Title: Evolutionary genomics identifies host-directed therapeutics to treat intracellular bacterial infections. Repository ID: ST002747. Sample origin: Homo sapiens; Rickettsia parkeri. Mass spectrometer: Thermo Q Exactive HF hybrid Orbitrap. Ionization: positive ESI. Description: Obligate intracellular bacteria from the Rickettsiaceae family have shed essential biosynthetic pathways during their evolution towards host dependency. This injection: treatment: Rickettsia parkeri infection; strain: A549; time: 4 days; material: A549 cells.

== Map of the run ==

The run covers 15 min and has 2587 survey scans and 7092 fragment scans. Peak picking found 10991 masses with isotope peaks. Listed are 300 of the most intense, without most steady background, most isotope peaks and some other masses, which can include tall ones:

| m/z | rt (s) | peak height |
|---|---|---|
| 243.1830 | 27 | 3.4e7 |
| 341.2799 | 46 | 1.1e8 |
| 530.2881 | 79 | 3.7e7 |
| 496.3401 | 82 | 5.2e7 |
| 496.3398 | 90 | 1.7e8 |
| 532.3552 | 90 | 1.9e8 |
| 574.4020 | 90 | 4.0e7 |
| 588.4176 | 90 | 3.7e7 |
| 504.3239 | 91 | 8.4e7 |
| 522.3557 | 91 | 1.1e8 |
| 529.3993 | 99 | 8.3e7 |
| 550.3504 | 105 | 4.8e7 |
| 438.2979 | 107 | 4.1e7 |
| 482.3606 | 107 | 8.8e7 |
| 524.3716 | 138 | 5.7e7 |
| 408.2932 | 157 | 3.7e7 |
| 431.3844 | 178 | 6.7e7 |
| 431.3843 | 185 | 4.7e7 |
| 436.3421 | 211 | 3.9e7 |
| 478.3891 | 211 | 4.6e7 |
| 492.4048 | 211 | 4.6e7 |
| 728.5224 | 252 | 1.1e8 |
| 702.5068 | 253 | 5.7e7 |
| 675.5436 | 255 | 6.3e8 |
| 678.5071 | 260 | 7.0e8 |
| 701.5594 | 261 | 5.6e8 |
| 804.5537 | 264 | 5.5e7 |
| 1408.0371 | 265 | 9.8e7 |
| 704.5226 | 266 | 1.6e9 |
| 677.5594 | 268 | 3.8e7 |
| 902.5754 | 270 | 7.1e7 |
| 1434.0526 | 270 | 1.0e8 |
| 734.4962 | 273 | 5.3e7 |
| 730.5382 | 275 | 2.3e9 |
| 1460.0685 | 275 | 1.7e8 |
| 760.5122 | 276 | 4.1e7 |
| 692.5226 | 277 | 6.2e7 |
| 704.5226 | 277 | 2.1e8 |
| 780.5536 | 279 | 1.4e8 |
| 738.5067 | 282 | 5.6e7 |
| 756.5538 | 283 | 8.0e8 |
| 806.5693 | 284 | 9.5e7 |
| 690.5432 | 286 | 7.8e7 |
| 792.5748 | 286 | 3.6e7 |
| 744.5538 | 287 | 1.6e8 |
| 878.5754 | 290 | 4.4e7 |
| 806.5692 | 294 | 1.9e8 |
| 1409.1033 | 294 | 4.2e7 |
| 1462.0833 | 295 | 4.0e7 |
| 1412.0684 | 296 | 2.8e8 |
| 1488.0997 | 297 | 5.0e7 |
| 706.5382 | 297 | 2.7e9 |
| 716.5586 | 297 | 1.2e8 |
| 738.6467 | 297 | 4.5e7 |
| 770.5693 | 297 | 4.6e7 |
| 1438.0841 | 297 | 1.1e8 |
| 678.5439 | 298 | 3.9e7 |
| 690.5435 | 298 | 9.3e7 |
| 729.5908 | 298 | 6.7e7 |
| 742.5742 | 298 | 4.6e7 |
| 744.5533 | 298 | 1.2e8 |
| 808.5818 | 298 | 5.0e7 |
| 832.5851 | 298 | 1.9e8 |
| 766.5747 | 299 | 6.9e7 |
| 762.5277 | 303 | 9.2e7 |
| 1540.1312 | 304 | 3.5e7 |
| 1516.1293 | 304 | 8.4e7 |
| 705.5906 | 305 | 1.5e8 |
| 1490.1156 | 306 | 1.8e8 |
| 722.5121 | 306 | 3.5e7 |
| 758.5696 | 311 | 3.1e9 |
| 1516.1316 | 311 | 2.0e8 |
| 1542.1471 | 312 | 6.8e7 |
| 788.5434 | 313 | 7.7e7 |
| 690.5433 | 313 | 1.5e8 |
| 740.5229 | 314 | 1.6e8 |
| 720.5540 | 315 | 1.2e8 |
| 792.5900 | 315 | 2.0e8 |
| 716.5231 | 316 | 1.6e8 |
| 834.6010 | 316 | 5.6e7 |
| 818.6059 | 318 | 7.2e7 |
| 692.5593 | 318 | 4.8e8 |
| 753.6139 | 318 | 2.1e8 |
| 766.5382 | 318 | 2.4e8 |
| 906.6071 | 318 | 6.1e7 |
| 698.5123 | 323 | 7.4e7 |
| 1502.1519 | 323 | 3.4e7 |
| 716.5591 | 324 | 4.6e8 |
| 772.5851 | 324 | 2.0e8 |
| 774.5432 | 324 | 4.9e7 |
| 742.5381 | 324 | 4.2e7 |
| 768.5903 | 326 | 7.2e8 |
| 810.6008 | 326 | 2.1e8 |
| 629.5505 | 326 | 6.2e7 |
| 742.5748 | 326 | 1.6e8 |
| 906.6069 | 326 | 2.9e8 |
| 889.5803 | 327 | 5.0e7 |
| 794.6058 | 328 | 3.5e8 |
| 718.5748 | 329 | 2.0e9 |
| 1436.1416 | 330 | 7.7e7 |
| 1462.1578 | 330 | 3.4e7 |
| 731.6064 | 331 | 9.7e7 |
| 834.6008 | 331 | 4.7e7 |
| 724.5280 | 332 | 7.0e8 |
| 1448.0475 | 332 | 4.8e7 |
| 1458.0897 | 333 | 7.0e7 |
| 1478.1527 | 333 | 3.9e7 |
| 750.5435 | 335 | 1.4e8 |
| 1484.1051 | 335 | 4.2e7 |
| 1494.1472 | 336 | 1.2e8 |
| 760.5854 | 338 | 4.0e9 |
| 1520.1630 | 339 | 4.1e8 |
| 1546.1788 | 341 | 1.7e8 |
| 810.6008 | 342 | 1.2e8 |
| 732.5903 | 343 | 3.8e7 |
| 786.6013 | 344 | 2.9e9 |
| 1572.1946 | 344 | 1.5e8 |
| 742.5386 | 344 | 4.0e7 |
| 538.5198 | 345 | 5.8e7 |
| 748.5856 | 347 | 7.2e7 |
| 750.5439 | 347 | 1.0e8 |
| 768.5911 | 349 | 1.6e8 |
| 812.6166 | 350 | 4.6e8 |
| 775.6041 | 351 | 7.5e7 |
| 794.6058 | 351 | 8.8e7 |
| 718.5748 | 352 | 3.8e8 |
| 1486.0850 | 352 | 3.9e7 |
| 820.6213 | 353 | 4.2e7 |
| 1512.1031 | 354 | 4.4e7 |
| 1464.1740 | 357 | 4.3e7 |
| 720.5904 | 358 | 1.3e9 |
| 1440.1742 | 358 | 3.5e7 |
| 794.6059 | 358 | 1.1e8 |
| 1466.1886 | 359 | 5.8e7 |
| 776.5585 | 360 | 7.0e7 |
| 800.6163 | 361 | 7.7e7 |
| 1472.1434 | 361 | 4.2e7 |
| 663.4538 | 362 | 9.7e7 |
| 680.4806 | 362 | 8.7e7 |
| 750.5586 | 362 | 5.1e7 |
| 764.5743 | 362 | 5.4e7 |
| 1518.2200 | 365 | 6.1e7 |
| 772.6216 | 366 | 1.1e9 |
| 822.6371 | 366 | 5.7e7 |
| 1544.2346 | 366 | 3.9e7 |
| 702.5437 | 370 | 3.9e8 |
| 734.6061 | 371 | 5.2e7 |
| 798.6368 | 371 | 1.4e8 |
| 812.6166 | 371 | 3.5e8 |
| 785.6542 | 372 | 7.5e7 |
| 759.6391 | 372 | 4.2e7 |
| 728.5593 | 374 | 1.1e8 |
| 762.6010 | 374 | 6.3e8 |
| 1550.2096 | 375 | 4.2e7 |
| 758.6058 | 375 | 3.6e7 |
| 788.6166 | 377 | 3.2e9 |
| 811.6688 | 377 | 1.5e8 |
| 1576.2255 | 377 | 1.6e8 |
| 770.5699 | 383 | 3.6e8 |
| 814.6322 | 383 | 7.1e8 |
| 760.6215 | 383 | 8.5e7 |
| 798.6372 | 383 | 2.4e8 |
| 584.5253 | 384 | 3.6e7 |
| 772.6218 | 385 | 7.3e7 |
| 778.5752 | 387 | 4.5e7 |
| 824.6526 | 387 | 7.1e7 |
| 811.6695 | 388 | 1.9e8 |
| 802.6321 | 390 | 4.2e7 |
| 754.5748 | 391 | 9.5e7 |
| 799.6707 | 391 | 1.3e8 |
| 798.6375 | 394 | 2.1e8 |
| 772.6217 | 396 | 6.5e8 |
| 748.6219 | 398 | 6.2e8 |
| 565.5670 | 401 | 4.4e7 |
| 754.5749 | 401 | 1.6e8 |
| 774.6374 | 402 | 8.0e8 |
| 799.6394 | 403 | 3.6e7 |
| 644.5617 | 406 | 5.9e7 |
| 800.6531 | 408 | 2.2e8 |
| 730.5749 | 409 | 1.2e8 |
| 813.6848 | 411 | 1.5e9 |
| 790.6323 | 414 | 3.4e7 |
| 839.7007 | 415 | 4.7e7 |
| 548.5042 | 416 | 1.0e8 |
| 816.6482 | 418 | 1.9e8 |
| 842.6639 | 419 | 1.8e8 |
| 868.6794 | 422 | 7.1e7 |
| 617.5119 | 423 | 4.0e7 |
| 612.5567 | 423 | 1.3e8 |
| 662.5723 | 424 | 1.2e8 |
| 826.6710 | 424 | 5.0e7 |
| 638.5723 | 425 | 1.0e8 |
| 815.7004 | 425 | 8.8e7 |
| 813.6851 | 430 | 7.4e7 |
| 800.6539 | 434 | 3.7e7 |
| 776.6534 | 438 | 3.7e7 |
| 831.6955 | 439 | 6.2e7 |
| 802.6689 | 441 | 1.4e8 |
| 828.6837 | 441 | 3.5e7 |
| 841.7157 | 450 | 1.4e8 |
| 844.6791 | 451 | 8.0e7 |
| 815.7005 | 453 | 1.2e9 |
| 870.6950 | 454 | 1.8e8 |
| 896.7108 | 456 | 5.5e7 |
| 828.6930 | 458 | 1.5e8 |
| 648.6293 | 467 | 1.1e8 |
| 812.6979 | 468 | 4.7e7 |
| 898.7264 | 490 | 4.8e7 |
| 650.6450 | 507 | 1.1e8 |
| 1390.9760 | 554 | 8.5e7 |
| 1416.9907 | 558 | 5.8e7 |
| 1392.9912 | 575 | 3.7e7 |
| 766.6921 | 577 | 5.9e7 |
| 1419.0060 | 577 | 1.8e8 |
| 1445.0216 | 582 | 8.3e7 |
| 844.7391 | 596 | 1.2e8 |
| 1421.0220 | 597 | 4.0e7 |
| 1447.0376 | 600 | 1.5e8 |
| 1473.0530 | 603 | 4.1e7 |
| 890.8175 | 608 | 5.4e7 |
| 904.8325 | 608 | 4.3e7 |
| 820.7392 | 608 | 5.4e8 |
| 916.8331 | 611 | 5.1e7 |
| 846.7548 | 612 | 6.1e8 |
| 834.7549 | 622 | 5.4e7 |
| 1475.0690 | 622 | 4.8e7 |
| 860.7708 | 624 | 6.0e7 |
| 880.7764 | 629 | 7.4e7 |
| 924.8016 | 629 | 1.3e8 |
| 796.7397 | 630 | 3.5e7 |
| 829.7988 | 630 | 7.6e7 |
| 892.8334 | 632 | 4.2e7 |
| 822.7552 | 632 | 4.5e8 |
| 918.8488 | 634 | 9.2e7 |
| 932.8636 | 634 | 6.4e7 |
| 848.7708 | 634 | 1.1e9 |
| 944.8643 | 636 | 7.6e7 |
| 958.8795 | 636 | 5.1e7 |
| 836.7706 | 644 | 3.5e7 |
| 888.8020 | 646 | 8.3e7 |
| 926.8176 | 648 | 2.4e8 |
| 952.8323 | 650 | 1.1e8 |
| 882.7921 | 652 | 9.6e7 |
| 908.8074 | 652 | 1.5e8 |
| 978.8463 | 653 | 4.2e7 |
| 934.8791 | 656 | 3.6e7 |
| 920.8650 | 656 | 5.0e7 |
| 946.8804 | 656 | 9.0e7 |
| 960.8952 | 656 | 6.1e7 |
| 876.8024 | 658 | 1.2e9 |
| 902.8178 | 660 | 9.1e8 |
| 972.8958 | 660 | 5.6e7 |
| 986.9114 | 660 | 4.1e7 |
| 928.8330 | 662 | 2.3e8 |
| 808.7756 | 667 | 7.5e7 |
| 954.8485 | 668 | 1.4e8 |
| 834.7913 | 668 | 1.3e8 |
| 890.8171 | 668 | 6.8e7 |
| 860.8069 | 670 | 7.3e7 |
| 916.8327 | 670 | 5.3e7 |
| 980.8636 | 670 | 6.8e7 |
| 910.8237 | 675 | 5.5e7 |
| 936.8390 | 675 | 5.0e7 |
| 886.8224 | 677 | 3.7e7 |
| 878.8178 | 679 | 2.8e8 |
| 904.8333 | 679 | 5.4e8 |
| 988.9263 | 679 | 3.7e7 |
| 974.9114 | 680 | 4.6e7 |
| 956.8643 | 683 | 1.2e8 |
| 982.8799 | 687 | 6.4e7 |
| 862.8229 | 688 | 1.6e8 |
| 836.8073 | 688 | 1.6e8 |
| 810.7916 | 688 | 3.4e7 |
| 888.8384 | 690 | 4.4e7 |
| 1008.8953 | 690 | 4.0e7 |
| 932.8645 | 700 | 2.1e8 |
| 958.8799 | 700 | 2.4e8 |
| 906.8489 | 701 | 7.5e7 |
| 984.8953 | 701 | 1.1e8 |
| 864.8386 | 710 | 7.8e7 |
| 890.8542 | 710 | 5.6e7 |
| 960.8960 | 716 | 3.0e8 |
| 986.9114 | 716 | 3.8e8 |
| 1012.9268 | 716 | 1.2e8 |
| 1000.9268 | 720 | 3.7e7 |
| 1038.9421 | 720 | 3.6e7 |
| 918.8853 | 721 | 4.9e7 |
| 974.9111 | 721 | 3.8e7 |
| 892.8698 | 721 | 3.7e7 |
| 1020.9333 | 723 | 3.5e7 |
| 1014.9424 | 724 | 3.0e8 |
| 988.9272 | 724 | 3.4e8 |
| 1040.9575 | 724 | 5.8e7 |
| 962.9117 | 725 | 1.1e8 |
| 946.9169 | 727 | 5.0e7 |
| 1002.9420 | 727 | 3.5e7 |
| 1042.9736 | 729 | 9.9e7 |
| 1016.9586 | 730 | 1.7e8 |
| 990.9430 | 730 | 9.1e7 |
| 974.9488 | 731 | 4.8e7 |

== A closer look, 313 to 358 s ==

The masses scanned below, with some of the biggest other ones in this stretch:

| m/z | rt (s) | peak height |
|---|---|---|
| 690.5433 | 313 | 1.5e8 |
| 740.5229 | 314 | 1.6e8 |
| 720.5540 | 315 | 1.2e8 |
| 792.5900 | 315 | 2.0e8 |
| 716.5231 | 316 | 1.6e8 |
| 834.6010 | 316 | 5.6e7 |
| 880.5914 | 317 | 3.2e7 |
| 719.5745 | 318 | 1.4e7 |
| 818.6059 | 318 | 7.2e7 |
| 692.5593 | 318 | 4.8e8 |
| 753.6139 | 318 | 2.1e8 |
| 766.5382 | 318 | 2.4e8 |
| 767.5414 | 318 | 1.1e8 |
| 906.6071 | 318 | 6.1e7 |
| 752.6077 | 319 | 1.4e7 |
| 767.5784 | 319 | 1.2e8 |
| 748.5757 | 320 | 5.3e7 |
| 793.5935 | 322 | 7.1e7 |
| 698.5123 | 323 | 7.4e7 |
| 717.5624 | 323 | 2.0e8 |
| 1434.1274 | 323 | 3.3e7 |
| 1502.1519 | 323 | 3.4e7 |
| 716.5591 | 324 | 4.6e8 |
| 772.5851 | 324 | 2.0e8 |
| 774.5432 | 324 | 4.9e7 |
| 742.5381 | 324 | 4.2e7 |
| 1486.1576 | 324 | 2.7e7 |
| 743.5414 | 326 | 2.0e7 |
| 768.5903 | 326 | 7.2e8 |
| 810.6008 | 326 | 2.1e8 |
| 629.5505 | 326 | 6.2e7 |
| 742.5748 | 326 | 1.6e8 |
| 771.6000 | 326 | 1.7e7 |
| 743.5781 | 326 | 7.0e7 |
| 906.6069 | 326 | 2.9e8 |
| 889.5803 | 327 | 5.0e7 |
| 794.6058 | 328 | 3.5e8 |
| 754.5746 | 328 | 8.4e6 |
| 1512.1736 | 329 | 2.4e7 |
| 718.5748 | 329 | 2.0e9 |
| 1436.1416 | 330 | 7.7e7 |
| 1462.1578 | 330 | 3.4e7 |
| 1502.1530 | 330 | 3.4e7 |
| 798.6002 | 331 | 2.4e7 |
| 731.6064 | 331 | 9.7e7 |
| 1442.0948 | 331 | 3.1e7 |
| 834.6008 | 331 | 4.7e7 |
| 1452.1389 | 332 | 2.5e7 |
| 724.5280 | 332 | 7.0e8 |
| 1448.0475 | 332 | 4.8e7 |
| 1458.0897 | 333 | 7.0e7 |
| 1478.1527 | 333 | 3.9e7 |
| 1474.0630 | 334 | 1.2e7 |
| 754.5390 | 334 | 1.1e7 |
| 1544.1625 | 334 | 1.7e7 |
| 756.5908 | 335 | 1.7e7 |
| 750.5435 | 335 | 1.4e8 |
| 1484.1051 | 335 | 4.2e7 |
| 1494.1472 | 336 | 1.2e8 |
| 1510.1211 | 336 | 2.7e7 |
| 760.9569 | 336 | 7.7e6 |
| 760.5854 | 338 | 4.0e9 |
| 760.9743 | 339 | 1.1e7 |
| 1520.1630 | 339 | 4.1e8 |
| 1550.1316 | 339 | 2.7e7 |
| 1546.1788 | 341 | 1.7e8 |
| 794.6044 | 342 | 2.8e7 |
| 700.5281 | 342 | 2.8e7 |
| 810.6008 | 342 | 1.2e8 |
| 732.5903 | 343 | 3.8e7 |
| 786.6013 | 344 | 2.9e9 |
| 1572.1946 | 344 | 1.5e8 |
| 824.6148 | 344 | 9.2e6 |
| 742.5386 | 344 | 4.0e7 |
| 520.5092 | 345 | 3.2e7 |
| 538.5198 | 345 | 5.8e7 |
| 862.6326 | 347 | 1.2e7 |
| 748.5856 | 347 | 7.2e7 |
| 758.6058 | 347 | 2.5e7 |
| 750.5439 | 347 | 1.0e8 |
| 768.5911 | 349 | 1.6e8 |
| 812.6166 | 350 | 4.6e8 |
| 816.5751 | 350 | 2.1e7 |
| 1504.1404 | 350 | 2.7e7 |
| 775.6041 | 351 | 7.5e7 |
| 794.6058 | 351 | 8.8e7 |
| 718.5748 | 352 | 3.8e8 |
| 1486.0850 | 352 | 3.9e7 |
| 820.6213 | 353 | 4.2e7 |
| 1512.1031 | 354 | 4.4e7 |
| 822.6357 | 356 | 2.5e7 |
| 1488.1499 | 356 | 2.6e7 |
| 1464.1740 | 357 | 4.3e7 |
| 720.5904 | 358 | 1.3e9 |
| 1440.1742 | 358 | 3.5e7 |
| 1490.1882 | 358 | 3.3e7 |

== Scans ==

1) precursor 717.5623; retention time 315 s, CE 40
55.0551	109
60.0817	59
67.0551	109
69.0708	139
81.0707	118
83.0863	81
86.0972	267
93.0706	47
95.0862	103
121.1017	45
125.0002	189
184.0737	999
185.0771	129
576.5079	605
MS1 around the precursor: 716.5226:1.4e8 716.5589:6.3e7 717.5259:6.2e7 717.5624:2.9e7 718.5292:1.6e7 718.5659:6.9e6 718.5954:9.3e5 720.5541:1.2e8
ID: Likely the lipid PC O-32:2 (C40H78NO7P, [M+H]+). What was isolated is the M+1 isotope of that ion. The spectrum may be mixed.

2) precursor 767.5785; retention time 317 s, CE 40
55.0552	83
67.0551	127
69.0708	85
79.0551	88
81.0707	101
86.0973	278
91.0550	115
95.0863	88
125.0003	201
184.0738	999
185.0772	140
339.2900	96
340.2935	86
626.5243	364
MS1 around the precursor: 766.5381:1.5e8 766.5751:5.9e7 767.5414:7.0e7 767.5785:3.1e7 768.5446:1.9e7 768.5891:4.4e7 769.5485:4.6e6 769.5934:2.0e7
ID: Best ion formula, uncertain: C44H81NO7P+. What was isolated is the M+1 isotope of that ion. The spectrum may be mixed.

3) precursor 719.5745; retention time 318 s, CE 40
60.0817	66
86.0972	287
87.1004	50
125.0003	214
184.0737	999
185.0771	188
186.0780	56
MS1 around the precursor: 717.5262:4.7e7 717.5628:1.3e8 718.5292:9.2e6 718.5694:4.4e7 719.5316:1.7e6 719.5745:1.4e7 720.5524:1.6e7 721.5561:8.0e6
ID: Fragments with one fitting formula: 86.0972 C5H12N+, 60.0817 C3H10N+.

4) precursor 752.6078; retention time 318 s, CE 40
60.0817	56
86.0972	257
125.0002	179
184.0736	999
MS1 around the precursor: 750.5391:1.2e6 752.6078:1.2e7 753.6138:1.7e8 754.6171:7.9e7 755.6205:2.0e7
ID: Fragments with one fitting formula: 86.0972 C5H12N+, 60.0817 C3H10N+.

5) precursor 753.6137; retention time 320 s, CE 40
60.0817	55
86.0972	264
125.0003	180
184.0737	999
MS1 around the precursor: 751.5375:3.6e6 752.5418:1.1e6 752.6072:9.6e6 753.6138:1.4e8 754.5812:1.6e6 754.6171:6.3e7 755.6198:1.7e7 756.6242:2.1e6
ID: Fragments with one fitting formula: 86.0972 C5H12N+, 60.0817 C3H10N+.

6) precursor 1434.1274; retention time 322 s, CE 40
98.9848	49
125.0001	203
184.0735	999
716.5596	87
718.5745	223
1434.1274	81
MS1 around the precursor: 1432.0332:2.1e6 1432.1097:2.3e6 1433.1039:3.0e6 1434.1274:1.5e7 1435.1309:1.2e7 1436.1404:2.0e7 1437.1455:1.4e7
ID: Tentatively the lipid PC O-31:0 (C39H80NO7P, [2M+Na]+). Another ion of the same compound would help confirm this.

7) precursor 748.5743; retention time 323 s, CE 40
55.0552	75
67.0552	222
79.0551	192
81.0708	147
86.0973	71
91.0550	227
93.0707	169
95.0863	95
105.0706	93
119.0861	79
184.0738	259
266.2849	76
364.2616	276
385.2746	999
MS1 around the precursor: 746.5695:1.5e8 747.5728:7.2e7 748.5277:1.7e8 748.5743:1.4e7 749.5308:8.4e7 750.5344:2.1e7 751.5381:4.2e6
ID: Fragments with one fitting formula: 119.0861 C9H11+, 105.0706 C8H9+, 95.0863 C7H11+, 93.0707 C7H9+, 91.0550 C7H7+, 86.0973 C5H12N+, 81.0708 C6H9+, 79.0551 C6H7+, 67.0552 C5H7+. Commonly read as 91.0550 (benzyl or tropylium), though other structures fit. The spectrum may be mixed.

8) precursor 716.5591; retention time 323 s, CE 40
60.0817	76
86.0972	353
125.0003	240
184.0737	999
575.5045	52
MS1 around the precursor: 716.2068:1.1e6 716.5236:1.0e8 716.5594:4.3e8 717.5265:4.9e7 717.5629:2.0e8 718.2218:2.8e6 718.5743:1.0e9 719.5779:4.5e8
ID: Lipid: PC O-32:2 (C40H78NO7P, [M+H]+).
Annotated peaks:
  60.0817 C3H10N+
  86.0972 C5H12N+
  125.0003 C2H6O4P+
  184.0737 C5H15NO4P+

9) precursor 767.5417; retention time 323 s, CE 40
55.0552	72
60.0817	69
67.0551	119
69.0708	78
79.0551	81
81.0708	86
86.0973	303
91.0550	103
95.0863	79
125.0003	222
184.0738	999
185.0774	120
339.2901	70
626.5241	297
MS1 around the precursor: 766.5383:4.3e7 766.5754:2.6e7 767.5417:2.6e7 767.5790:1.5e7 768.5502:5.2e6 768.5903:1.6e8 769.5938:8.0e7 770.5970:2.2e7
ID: Composition C43H77NO8P+; not identified further. Likely class: Glycerophospholipids. What was isolated is the M+1 isotope of that ion.

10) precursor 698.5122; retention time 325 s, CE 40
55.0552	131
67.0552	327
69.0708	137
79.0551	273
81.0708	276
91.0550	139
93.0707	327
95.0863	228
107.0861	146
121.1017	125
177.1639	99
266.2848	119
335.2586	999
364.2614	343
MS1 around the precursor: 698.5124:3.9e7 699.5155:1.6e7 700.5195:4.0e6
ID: Composition C39H73NO7P+; not identified further. Likely class: Glycerophospholipids.
Annotated peaks:
  55.0552 C4H7+
  67.0552 C5H7+
  69.0708 C5H9+
  79.0551 C6H7+
  81.0708 C6H9+
  91.0550 C7H7+
  93.0707 C7H9+
  95.0863 C7H11+
  107.0861 C8H11+
  121.1017 C9H13+

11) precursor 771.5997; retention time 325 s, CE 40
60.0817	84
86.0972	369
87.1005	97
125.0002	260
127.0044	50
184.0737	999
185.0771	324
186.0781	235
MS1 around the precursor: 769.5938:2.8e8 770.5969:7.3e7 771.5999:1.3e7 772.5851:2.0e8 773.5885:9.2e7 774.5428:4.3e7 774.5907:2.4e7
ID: Best ion formula, uncertain: C43H84N2O7P+. Another ion of the same compound would help confirm this.
Annotated peaks:
  60.0817 C3H10N+
  86.0972 C5H12N+
  125.0002 C2H6O4P+
  184.0737 C5H15NO4P+
  186.0781 C8H12NO4+

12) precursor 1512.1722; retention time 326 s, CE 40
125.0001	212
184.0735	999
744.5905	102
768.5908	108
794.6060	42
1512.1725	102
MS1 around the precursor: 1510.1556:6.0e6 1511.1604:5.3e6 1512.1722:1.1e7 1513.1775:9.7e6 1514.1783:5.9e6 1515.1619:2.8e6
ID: Best ion formula, uncertain: C86H165N2O14P2+.
Annotated peaks:
  125.0001 C2H6O4P+
  1512.1725 C86H165N2O14P2+ precursor

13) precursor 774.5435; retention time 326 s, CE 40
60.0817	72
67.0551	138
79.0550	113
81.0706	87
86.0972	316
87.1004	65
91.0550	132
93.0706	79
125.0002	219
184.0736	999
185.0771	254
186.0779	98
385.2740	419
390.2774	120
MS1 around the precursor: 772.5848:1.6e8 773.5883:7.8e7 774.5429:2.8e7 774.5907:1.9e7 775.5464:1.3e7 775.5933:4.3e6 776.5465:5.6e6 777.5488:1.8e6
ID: Composition C45H77NO7P+; not identified further. Likely class: Glycerophospholipids.
Annotated peaks:
  60.0817 C3H10N+
  67.0551 C5H7+
  79.0550 C6H7+
  81.0706 C6H9+
  86.0972 C5H12N+
  91.0550 C7H7+
  93.0706 C7H9+
  125.0002 C2H6O4P+
  184.0736 C5H15NO4P+
  385.2740 C18H42O6P+

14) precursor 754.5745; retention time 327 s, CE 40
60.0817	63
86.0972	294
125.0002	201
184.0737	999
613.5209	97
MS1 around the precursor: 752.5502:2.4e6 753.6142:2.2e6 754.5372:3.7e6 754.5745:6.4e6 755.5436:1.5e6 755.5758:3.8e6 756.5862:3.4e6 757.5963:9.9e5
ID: Best ion formula, uncertain: C43H81NO7P+.
Annotated peaks:
  60.0817 C3H10N+
  86.0972 C5H12N+
  125.0002 C2H6O4P+
  184.0737 C5H15NO4P+
  613.5209 C40H69O4+

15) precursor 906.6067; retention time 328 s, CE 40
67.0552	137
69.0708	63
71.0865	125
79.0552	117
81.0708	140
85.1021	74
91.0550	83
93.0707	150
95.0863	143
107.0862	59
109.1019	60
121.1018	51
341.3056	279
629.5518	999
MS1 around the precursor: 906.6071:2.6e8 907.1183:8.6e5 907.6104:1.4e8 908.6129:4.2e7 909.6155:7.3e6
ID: PI 38:3, C47H85O13P, [M+NH4]+; phosphatidylinositol by its class-specific fragments.
Annotated peaks:
  67.0552 C5H7+
  69.0708 C5H9+
  71.0865 C5H11+
  79.0552 C6H7+
  81.0708 C6H9+
  85.1021 C6H13+
  91.0550 C7H7+
  93.0707 C7H9+
  95.0863 C7H11+
  107.0862 C8H11+
  109.1019 C8H13+
  121.1018 C9H13+

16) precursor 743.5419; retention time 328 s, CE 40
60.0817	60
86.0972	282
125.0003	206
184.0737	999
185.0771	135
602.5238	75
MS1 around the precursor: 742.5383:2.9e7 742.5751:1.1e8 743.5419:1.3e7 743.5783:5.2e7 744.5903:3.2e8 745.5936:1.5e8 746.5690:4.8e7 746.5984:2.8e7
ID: Composition C41H77NO8P+; not identified further. Likely class: Glycerophospholipids. What was isolated is the M+1 isotope of that ion. The spectrum may be mixed.

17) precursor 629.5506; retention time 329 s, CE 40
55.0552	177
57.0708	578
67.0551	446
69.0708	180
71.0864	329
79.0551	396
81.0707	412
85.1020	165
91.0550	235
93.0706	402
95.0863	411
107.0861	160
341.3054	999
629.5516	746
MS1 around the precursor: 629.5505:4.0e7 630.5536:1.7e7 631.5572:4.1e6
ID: Best ion formula, uncertain: C41H73O4+.
Annotated peaks:
  55.0552 C4H7+
  57.0708 C4H9+
  67.0551 C5H7+
  69.0708 C5H9+
  71.0864 C5H11+
  79.0551 C6H7+
  81.0707 C6H9+
  85.1020 C6H13+
  91.0550 C7H7+
  93.0706 C7H9+
  95.0863 C7H11+
  107.0861 C8H11+
  629.5516 C41H73O4+ precursor

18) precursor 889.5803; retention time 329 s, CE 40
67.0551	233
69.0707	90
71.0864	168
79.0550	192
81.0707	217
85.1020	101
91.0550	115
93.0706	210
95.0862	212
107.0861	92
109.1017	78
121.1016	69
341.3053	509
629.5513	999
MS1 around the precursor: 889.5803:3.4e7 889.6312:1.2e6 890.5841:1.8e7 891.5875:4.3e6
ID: Comes out with scan 15, and the two masses fit one molecule, C47H85O13P, as [M+NH4]+ there and [M+H]+ here. That would make the ion C47H86O13P+.

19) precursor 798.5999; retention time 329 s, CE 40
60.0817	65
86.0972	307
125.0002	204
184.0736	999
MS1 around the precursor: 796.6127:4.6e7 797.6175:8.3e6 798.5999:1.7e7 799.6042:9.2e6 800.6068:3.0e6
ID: Composition C45H85NO8P+; not identified further. Likely class: Glycerophospholipids.
Annotated peaks:
  60.0817 C3H10N+
  86.0972 C5H12N+
  125.0002 C2H6O4P+
  184.0736 C5H15NO4P+

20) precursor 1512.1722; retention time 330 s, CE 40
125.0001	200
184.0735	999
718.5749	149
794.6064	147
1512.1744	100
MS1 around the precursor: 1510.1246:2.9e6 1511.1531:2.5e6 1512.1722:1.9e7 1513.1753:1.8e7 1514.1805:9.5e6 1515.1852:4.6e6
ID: Best ion formula, uncertain: C86H165N2O14P2+.
Annotated peaks:
  125.0001 C2H6O4P+
  1512.1744 C86H165N2O14P2+ precursor

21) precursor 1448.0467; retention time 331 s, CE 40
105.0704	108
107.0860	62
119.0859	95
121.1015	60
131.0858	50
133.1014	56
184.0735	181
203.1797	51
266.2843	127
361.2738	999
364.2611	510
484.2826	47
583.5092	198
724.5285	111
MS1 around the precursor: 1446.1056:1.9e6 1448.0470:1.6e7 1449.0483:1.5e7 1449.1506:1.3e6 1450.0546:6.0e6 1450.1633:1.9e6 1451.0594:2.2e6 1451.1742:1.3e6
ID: Composition C82H149N2O14P2+; not identified further. Another ion of the same compound would help confirm this.

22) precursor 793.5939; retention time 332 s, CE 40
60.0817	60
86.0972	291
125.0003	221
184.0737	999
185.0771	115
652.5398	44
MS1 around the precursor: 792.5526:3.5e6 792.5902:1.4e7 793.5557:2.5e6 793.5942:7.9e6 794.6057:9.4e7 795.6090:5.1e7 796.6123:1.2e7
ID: Likely the lipid PC O-38:6 (C46H82NO7P, [M+H]+). What was isolated is the M+1 isotope of that ion.

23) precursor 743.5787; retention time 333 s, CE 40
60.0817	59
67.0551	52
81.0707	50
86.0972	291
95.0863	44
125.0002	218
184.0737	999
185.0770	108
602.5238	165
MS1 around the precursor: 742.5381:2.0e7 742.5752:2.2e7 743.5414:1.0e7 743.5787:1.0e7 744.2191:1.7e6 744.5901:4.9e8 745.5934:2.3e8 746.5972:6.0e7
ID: Likely the lipid PC O-34:3 (C42H80NO7P, [M+H]+). What was isolated is the M+1 isotope of that ion.

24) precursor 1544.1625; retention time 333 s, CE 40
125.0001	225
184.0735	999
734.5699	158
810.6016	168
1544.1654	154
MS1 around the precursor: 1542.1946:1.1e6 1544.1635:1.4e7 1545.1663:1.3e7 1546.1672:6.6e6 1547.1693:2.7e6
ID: Best ion formula, uncertain: C86H165N2O16P2+.
Annotated peaks:
  125.0001 C2H6O4P+
  1544.1654 C86H165N2O16P2+ precursor

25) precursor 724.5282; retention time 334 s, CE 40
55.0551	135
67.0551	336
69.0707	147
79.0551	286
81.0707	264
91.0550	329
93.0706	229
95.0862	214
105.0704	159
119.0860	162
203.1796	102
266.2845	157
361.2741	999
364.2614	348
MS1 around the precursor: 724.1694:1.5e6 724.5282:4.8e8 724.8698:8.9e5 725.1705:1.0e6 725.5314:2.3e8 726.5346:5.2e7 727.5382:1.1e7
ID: Composition C41H75NO7P+; not identified further. Likely class: Glycerophospholipids.
Annotated peaks:
  55.0551 C4H7+
  67.0551 C5H7+
  69.0707 C5H9+
  79.0551 C6H7+
  81.0707 C6H9+
  91.0550 C7H7+
  93.0706 C7H9+
  95.0862 C7H11+
  105.0704 C8H9+
  119.0860 C9H11+

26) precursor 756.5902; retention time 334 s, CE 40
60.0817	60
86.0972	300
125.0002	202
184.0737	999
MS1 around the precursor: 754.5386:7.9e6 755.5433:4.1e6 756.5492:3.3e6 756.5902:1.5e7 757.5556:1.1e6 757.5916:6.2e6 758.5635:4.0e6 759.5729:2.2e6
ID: Composition C43H83NO7P+; not identified further. Likely class: Glycerophospholipids.
Annotated peaks:
  60.0817 C3H10N+
  86.0972 C5H12N+
  125.0002 C2H6O4P+
  184.0737 C5H15NO4P+

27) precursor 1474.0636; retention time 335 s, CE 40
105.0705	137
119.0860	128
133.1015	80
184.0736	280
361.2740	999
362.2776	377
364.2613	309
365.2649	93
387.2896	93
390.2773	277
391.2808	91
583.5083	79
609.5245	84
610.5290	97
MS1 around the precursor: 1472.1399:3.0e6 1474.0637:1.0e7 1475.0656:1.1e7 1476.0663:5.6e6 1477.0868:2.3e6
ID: Likely the lipid LPE 36:4 (C41H76NO7P, [2M+Na]+). Another ion of the same compound would help confirm this.
Annotated peaks:
  105.0705 C8H9+
  119.0860 C9H11+
  133.1015 C10H13+
  361.2740 C21H38NaO3+
  387.2896 C23H40NaO3+
  390.2773 C18H42NNaO4P+

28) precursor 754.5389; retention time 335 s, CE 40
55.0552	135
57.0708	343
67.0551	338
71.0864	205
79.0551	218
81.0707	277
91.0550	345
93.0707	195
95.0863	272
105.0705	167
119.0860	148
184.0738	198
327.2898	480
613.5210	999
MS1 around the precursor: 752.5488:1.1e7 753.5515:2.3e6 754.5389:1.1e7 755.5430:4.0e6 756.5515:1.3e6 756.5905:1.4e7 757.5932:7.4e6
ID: Composition C42H77NO8P+; not identified further. Likely class: Glycerophospholipids.
Annotated peaks:
  55.0552 C4H7+
  57.0708 C4H9+
  67.0551 C5H7+
  71.0864 C5H11+
  79.0551 C6H7+
  81.0707 C6H9+
  91.0550 C7H7+
  93.0707 C7H9+
  95.0863 C7H11+
  105.0705 C8H9+
  119.0860 C9H11+
  184.0738 C5H15NO4P+
  613.5210 C40H69O4+

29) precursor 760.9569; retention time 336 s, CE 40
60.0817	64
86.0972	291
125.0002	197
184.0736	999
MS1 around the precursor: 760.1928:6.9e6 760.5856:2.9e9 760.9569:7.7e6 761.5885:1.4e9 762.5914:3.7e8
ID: Fragments with one fitting formula: 86.0972 C5H12N+, 60.0817 C3H10N+. The spectrum may be mixed.

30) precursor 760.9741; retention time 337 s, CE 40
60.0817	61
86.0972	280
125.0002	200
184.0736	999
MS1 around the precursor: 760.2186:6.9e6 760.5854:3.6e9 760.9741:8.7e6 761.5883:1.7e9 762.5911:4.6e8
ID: Fragments with one fitting formula: 86.0972 C5H12N+, 60.0817 C3H10N+. The spectrum may be mixed.

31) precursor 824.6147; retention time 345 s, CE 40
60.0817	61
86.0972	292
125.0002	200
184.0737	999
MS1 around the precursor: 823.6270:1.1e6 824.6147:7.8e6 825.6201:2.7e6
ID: Composition C47H87NO8P+; not identified further. Likely class: Glycerophospholipids.
Annotated peaks:
  60.0817 C3H10N+
  86.0972 C5H12N+
  125.0002 C2H6O4P+
  184.0737 C5H15NO4P+

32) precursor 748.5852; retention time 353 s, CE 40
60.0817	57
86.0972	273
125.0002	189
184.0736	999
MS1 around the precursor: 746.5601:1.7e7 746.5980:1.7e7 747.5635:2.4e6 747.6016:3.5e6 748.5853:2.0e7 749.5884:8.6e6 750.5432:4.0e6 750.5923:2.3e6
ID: phosphatidylcholine; PC 33:0; C41H82NO8P; [M+H]+.
Annotated peaks:
  60.0817 C3H10N+
  86.0972 C5H12N+
  125.0002 C2H6O4P+
  184.0736 C5H15NO4P+

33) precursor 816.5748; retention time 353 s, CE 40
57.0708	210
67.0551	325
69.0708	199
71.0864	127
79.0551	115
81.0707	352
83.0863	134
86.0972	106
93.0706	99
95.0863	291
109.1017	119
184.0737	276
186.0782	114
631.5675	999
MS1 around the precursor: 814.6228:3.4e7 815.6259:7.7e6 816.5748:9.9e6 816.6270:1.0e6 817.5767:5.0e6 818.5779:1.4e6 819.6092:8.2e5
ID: Lipid: PS 38:2 (C44H82NO10P, [M+H]+).
Annotated peaks:
  57.0708 C4H9+
  67.0551 C5H7+
  69.0708 C5H9+
  71.0864 C5H11+
  79.0551 C6H7+
  81.0707 C6H9+
  83.0863 C6H11+
  93.0706 C7H9+
  95.0863 C7H11+
  109.1017 C8H13+
  186.0782 C8H12NO4+

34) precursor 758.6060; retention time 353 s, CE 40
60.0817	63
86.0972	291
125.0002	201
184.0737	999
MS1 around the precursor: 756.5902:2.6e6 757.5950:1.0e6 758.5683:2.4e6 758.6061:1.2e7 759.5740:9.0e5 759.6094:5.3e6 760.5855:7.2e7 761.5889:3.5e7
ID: Composition C43H85NO7P+; not identified further. Likely class: Glycerophospholipids.
Annotated peaks:
  60.0817 C3H10N+
  86.0972 C5H12N+
  125.0002 C2H6O4P+
  184.0737 C5H15NO4P+

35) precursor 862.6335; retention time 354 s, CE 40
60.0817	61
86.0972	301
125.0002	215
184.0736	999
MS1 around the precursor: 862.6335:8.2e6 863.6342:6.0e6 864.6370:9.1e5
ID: phosphatidylcholine; PC 42:6; C50H88NO8P; [M+H]+.
Annotated peaks:
  60.0817 C3H10N+
  86.0972 C5H12N+
  125.0002 C2H6O4P+
  184.0736 C5H15NO4P+

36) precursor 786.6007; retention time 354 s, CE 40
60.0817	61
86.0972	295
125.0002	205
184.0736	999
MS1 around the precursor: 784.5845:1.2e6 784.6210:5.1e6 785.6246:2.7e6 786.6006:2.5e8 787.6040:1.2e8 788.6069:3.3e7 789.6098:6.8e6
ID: Level 3: PC 36:2 | C44H84NO8P | [M+H]+. Only the total of carbons and double bonds is known.
Annotated peaks:
  60.0817 C3H10N+
  86.0972 C5H12N+
  125.0002 C2H6O4P+
  184.0736 C5H15NO4P+

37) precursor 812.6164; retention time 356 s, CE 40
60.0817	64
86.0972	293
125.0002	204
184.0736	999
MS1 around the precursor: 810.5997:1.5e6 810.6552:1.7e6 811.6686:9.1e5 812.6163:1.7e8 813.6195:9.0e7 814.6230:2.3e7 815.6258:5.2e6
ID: PC 38:3, C46H86NO8P, [M+H]+; phosphatidylcholine by its class-specific fragments.
Annotated peaks:
  60.0817 C3H10N+
  86.0972 C5H12N+
  125.0002 C2H6O4P+
  184.0736 C5H15NO4P+

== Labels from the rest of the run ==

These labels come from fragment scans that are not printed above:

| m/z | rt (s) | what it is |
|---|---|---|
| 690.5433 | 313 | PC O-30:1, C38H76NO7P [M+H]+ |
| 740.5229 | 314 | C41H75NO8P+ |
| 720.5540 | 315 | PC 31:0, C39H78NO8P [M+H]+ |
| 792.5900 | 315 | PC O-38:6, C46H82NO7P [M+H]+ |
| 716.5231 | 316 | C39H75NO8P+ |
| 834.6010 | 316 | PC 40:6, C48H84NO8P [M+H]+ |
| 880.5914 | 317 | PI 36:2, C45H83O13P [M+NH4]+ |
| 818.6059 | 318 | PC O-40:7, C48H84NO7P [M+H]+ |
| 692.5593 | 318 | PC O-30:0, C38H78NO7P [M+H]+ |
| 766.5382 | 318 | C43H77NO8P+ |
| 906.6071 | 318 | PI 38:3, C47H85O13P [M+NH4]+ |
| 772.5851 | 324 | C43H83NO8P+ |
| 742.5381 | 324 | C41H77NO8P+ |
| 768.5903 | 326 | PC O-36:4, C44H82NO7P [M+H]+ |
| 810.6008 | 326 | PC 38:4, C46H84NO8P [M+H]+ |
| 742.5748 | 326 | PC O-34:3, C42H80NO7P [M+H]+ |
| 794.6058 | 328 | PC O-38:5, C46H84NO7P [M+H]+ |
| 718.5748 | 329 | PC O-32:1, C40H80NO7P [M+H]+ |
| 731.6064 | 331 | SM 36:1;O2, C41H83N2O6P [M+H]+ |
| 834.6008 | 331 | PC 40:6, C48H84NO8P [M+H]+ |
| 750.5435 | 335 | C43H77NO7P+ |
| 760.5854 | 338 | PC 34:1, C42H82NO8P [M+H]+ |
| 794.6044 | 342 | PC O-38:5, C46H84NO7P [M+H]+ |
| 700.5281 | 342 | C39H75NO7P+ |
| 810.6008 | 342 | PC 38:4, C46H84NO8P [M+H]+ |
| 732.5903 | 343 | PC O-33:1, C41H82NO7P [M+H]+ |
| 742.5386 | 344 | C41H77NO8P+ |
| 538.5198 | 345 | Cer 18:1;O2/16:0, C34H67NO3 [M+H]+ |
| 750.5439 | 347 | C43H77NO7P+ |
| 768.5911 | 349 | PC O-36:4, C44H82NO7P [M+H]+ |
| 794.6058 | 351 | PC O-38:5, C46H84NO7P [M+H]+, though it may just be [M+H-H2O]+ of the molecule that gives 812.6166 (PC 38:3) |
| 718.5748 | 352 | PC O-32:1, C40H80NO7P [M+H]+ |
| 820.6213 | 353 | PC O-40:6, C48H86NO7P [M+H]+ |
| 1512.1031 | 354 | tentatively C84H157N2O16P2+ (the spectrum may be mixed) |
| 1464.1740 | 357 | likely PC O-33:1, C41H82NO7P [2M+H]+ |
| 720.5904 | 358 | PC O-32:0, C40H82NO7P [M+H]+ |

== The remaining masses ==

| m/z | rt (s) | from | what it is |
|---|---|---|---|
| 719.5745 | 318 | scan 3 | not assigned |
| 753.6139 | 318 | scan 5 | not assigned |
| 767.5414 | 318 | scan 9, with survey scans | probably an isotope peak of 766.5382 |
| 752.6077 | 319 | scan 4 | not assigned |
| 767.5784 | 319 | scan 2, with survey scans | probably an isotope peak of 766.5749 |
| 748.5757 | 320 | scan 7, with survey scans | probably an isotope peak of 746.5699 |
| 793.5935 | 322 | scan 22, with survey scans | probably an isotope peak of 792.5901 |
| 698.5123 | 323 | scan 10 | C39H73NO7P+ |
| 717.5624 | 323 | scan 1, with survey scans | probably an isotope peak of 716.5591 |
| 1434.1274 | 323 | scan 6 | tentatively PC O-31:0, C39H80NO7P [2M+Na]+ |
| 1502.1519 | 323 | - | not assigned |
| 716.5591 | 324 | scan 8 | PC O-32:2, C40H78NO7P [M+H]+ |
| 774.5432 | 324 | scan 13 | C45H77NO7P+ |
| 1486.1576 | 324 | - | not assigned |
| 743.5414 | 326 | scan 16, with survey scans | probably an isotope peak of 742.5381 |
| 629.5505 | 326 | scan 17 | tentatively C41H73O4+ |
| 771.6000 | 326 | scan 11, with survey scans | probably an isotope peak of 768.5903, and not the ion that its scan alone suggests |
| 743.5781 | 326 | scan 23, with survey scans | probably an isotope peak of 742.5748 |
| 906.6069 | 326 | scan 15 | PI 38:3, C47H85O13P [M+NH4]+ |
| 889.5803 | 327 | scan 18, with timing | probably [M+H]+ of the molecule that gives 906.6069 (PI 38:3) |
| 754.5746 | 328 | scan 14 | tentatively C43H81NO7P+ |
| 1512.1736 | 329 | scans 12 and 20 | tentatively C86H165N2O14P2+ |
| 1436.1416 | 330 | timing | probably [2M+H]+ of the molecule that gives 718.5748 (PC O-32:1) |
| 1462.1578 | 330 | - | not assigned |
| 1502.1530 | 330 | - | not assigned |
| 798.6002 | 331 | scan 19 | C45H85NO8P+ |
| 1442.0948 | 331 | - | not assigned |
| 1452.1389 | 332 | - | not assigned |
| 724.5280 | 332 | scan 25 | C41H75NO7P+ |
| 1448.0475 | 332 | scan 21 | probably C82H149N2O14P2+ |
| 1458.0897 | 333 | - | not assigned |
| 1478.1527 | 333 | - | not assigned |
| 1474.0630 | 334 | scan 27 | likely LPE 36:4, C41H76NO7P [2M+Na]+ |
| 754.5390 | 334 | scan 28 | C42H77NO8P+ |
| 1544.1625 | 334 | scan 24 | tentatively C86H165N2O16P2+ |
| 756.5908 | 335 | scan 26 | C43H83NO7P+ |
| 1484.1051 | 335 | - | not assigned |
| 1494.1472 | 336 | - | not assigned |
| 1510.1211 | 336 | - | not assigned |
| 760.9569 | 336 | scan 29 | not assigned |
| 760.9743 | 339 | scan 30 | not assigned |
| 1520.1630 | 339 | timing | probably [2M+H]+ of the molecule that gives 760.5854 (PC 34:1) |
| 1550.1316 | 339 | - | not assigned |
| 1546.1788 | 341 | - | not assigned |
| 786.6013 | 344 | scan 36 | PC 36:2, C44H84NO8P [M+H]+ |
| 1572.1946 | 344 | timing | probably [2M+H]+ of the molecule that gives 786.6013 (PC 36:2) |
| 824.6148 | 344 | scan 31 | C47H87NO8P+ |
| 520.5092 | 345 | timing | probably [M+H-H2O]+ of the molecule that gives 538.5198 (Cer 18:1;O2/16:0) |
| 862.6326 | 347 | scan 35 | PC 42:6, C50H88NO8P [M+H]+ |
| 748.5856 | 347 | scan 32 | PC 33:0, C41H82NO8P [M+H]+ |
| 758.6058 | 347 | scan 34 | C43H85NO7P+ |
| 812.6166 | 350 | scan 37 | PC 38:3, C46H86NO8P [M+H]+ |
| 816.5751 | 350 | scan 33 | PS 38:2, C44H82NO10P [M+H]+ |
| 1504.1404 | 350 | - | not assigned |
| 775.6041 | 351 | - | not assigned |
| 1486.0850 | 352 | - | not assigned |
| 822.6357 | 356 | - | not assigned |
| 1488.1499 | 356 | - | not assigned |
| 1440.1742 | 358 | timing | probably [2M+H]+ of the molecule that gives 720.5904 (PC O-32:0) |
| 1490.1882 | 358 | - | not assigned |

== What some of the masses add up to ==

- At 326 s, 2 masses probably come from one molecule, PI 38:3 (C47H85O13P): 906.6069 [M+NH4]+ and 889.5803 [M+H]+.
- At 329 s, 2 masses probably come from one molecule, PC O-32:1 (C40H80NO7P): 718.5748 [M+H]+ and 1436.1416 [2M+H]+.
- At 338 s, 2 masses probably come from one molecule, PC 34:1 (C42H82NO8P): 760.5854 [M+H]+ and 1520.1630 [2M+H]+.
- At 344 s, 2 masses probably come from one molecule, PC 36:2 (C44H84NO8P): 786.6013 [M+H]+ and 1572.1946 [2M+H]+.
- At 345 s, 2 masses probably come from one molecule, Cer 18:1;O2/16:0 (C34H67NO3): 538.5198 [M+H]+ and 520.5092 [M+H-H2O]+.
- At 358 s, 2 masses probably come from one molecule, PC O-32:0 (C40H82NO7P): 720.5904 [M+H]+ and 1440.1742 [2M+H]+.